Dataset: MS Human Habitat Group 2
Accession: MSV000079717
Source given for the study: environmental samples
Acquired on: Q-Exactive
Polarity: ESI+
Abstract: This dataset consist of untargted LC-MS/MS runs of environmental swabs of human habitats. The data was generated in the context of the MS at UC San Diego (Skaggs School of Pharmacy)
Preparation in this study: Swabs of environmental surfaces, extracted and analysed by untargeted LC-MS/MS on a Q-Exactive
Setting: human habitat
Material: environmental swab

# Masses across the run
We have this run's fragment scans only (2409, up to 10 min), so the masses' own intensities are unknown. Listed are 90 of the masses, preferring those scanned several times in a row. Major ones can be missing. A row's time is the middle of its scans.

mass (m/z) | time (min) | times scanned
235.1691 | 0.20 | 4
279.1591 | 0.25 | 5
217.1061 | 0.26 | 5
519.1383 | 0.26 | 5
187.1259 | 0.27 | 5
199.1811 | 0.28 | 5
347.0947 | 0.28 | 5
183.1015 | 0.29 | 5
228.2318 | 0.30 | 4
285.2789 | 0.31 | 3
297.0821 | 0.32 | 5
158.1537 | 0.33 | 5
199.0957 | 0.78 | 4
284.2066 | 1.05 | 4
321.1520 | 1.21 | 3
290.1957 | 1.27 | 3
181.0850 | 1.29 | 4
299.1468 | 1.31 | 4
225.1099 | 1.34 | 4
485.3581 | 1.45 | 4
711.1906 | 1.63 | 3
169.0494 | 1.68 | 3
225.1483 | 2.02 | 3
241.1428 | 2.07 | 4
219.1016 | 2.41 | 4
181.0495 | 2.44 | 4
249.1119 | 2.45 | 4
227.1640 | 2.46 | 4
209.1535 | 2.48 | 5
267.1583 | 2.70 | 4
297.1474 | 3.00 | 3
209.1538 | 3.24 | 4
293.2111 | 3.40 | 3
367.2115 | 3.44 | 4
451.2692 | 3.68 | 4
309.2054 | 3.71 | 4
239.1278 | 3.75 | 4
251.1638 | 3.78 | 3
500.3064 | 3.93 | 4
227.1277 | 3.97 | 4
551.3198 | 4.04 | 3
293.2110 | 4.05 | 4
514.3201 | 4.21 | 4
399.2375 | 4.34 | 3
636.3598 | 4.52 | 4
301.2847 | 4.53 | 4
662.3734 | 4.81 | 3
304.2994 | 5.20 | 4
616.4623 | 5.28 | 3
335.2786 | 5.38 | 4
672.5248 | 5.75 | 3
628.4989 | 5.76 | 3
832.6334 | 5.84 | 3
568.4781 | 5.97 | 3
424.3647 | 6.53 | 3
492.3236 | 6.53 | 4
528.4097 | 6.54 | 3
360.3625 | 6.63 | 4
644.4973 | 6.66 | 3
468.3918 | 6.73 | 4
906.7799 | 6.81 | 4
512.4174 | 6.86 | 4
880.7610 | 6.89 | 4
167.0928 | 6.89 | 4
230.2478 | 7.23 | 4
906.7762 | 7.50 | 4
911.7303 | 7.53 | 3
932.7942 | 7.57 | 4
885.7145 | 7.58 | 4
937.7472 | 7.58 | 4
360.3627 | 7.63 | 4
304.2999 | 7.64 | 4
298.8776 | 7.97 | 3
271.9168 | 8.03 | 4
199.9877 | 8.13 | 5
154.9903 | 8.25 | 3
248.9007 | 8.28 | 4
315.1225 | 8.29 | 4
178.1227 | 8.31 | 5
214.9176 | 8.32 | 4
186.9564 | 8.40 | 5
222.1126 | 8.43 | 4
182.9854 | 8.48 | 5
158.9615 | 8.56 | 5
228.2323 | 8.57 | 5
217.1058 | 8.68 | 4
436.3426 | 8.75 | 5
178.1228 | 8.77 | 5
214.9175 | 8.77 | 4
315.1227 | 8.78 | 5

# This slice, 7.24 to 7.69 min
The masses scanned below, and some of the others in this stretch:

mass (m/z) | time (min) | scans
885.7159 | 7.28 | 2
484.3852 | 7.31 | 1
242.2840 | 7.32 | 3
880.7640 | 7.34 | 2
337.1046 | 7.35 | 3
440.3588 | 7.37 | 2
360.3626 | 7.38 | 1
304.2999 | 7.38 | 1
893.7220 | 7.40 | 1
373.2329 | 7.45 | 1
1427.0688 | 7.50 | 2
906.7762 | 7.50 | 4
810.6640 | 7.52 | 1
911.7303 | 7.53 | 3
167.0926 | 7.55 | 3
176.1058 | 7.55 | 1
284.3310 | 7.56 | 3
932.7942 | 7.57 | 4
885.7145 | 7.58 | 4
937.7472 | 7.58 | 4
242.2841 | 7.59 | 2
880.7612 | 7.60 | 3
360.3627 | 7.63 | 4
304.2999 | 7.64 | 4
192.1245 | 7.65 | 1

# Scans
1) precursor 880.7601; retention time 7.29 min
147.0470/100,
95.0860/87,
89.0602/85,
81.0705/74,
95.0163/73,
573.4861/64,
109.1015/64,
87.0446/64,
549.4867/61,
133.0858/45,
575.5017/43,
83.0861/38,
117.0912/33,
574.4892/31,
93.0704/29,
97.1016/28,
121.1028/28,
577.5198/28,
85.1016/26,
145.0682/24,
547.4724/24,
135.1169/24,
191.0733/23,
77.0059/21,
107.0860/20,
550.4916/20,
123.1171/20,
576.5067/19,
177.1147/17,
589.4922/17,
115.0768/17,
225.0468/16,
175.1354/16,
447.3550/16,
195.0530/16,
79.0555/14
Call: Fragments with one fitting formula: 109.1015 C8H13+, 95.0860 C7H11+, 89.0602 C4H9O2+, 87.0446 C4H7O2+, 81.0705 C6H9+. Often a marker: 89.0602 (polyethylene glycol unit); isomers are possible.

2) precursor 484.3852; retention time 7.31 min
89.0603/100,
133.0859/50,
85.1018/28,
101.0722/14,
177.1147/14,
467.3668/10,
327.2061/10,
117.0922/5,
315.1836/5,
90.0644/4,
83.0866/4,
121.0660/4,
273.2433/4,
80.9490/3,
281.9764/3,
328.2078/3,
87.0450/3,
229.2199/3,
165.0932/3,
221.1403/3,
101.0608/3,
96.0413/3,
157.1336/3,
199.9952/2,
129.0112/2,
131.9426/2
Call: Fragments with one fitting formula: 89.0603 C4H9O2+, 85.1018 C6H13+. Often a marker: 89.0603 (polyethylene glycol unit); isomers are possible.

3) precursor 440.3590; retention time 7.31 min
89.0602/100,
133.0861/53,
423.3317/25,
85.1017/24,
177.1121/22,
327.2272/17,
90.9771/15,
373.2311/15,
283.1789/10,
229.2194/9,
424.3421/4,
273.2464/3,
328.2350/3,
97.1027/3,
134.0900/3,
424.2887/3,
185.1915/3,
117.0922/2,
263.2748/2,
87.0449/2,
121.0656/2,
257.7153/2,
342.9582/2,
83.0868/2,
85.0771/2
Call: Neutral losses: NH3 to 423.3317. Peaks explained: 423.3317 C22H47O7+, 89.0602 C4H9O2+, 85.1017 C6H13+. Tentatively CCCCCCCCCCOCCOCCOCCOCCOCCOCCO or a related isomer (C22H46O7, [M+NH4]+). Class: Organooxygen compounds.
Ranked candidates for C22H46O7 [M+NH4]+:
- 32% CCCCCCCCCCOCCOCCOCCOCCOCCOCCO
- 6% CC(C)CCCCCCCOCCOCCOCCOCCOCCOCCO
- 62% other

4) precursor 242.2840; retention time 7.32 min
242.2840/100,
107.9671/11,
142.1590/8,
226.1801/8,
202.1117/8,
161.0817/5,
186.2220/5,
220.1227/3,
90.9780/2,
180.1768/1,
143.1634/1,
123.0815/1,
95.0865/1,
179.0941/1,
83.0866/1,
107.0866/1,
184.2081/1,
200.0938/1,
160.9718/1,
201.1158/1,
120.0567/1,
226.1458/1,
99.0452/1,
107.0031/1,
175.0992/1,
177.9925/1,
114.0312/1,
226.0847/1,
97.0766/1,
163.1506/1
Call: Neutral losses: C4H8 to 186.2220. Ion formula C16H36N+; adduct and structure open.

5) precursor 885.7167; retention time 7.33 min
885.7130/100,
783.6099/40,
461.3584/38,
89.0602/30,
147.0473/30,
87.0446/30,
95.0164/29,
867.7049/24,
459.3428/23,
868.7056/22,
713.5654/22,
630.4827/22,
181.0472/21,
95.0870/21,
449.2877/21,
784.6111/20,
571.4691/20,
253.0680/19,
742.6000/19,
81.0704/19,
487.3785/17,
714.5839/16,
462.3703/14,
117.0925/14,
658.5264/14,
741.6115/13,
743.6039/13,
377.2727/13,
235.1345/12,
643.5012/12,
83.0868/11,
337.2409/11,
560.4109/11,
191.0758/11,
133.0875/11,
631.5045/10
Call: Neutral losses: H2O to 867.7049. Fragments with one fitting formula: 89.0602 C4H9O2+, 87.0446 C4H7O2+, 81.0704 C6H9+. Often a marker: 89.0602 (polyethylene glycol unit); isomers are possible.

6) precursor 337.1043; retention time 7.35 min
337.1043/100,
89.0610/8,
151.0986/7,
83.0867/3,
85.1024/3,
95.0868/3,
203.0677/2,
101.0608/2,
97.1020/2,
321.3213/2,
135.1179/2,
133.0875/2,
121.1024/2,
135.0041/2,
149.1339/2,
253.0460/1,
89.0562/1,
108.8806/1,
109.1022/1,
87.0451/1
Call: Best ion formula, uncertain: C18H18NaO5+. This scan alone may not settle the call.

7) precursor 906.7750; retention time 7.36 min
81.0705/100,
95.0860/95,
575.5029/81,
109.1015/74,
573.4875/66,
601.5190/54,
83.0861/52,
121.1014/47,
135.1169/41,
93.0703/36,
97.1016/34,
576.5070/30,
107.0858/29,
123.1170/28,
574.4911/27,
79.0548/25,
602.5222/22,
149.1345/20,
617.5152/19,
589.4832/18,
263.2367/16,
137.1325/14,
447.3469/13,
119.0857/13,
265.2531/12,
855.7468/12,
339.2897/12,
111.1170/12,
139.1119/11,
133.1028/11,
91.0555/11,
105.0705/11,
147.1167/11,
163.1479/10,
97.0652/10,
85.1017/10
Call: Assigned ions: 601.5190 C39H69O4+, 575.5029 C37H67O4+, 573.4875 C37H65O4+, 109.1015 C8H13+, 95.0860 C7H11+, 81.0705 C6H9+. Best ion formula, uncertain: C55H104NO8+.

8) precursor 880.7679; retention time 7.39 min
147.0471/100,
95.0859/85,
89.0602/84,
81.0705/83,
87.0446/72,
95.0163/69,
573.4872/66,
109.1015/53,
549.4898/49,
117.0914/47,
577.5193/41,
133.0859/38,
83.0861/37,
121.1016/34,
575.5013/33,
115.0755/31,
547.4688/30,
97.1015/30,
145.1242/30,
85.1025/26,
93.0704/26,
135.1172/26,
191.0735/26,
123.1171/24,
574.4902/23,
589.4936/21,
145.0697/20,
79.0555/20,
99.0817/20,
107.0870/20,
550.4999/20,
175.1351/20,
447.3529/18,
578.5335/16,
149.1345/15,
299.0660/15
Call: Fragments with one fitting formula: 109.1015 C8H13+, 95.0859 C7H11+, 89.0602 C4H9O2+, 87.0446 C4H7O2+, 81.0705 C6H9+. Often a marker: 89.0602 (polyethylene glycol unit); isomers are possible.

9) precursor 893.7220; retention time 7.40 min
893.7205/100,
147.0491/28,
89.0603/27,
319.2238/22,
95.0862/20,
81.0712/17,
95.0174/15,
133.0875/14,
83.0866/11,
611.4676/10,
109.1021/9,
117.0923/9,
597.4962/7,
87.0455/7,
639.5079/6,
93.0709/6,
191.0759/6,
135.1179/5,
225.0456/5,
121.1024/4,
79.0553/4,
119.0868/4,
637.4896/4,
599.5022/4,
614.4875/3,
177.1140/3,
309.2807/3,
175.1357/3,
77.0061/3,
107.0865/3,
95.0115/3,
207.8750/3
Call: Best ion formula, uncertain: C55H98NaO7+. Another ion of the same compound would help confirm this.

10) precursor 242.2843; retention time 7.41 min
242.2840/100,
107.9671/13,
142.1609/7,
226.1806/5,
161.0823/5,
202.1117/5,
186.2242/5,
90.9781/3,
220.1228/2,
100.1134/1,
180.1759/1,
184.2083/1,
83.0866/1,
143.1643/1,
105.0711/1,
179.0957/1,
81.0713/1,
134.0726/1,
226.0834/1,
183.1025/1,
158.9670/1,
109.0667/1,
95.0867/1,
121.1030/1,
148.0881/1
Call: Ion formula C16H36N+; adduct and structure open.

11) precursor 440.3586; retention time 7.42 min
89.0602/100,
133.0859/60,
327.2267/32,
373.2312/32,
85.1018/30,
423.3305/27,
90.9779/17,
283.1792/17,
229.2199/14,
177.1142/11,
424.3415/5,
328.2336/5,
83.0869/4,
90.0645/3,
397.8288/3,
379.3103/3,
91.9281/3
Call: Peaks explained: 423.3305 C22H47O7+, 89.0602 C4H9O2+, 85.1018 C6H13+. Ion C22H50NO7+, likely [M+NH4]+ of C22H46O7; structure open. Class: Organooxygen compounds.
Ranked candidates for C22H46O7 [M+NH4]+:
- 32% CCCCCCCCCCOCCOCCOCCOCCOCCOCCO
- 4% CC(C)CCCCCCCOCCOCCOCCOCCOCCOCCO
- 64% other

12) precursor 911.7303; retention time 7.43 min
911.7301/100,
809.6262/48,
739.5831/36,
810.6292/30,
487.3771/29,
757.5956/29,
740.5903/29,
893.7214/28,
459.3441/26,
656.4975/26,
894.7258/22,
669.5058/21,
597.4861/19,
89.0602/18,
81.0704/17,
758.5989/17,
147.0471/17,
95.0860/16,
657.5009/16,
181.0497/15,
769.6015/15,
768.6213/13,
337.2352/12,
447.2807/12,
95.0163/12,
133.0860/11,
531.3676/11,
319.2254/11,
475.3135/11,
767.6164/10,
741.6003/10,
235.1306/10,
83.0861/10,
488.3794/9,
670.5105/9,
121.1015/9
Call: Neutral losses: H2O to 893.7214. Best ion formula, uncertain: C55H100NaO8+.

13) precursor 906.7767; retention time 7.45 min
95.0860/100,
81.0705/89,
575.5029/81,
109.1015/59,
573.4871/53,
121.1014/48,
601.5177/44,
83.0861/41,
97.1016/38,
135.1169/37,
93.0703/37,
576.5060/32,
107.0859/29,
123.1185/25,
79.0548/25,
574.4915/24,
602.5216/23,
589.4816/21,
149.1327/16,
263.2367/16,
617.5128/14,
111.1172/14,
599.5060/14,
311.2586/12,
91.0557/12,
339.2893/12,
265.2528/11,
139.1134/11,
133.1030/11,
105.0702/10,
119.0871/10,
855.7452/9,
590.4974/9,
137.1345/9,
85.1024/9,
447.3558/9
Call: Best ion formula, uncertain: C55H104NO8+.

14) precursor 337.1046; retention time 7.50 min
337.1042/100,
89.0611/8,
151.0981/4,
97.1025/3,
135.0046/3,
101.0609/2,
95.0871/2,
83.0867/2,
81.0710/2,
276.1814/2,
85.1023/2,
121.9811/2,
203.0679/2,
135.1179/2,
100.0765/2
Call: Best ion formula, uncertain: C18H18NaO5+. This scan alone may not settle the call.

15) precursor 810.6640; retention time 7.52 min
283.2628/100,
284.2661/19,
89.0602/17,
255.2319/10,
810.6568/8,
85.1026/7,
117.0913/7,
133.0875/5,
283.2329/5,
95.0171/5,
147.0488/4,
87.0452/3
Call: Fragments with one fitting formula: 117.0913 C6H13O2+, 89.0602 C4H9O2+. Often a marker: 89.0602 (polyethylene glycol unit); isomers are possible.

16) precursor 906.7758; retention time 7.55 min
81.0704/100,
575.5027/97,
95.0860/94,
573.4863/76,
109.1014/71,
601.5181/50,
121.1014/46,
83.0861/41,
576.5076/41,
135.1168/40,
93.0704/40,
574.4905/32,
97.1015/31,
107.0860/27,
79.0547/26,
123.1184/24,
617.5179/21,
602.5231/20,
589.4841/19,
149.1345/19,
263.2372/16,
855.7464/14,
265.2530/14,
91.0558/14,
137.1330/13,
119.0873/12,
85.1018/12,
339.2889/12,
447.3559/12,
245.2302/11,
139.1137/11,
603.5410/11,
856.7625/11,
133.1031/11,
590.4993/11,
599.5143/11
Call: Fragment formulas: 575.5027 C37H67O4+, 81.0704 C6H9+. Best ion formula, uncertain: C55H104NO8+.

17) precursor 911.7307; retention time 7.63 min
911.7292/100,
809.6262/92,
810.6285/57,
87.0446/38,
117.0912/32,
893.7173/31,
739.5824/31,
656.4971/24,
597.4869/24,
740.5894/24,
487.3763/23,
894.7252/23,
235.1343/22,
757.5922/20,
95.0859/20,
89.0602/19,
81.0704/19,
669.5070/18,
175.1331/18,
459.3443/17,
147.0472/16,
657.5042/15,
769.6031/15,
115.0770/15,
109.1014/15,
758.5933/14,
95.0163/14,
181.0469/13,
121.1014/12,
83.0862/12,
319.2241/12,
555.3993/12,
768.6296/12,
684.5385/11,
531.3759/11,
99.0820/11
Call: Best ion formula, uncertain: C55H100NaO8+.

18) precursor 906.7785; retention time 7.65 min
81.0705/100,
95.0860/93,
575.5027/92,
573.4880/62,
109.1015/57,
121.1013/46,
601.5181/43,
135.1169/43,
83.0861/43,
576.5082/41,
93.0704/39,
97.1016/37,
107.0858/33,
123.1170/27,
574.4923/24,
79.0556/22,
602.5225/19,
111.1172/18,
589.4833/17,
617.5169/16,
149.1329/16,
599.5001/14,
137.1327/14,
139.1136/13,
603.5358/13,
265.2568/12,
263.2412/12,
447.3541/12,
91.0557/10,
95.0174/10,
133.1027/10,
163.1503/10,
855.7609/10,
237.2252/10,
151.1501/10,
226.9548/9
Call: Best ion formula, uncertain: C55H104NO8+.

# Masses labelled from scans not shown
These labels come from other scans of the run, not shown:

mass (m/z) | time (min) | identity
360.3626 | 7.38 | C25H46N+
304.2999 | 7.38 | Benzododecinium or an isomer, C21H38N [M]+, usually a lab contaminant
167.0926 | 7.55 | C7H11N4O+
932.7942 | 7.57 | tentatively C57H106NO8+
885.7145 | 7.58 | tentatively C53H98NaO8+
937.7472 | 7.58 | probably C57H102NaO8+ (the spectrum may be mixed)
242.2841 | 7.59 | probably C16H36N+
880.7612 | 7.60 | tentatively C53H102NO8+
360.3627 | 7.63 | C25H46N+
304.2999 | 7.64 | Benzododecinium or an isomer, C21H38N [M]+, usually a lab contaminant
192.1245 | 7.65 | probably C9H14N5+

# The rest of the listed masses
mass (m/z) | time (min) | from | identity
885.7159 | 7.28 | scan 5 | unknown
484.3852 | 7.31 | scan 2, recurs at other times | unknown (perhaps background, or a peak's tail)
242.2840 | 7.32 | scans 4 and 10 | probably C16H36N+
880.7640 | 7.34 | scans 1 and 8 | unknown
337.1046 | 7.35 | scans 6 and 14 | tentatively C18H18NaO5+
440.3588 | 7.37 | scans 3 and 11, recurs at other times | tentatively CCCCCCCCCCOCCOCCOCCOCCOCCOCCO or an isomer, C22H46O7 [M+NH4]+, usually a lab contaminant (perhaps background, or a peak's tail)
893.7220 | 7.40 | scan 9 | tentatively C55H98NaO7+
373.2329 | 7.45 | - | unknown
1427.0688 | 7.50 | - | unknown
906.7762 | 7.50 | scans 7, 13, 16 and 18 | tentatively C55H104NO8+
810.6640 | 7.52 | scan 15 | unknown
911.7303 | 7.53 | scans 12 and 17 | tentatively C55H100NaO8+
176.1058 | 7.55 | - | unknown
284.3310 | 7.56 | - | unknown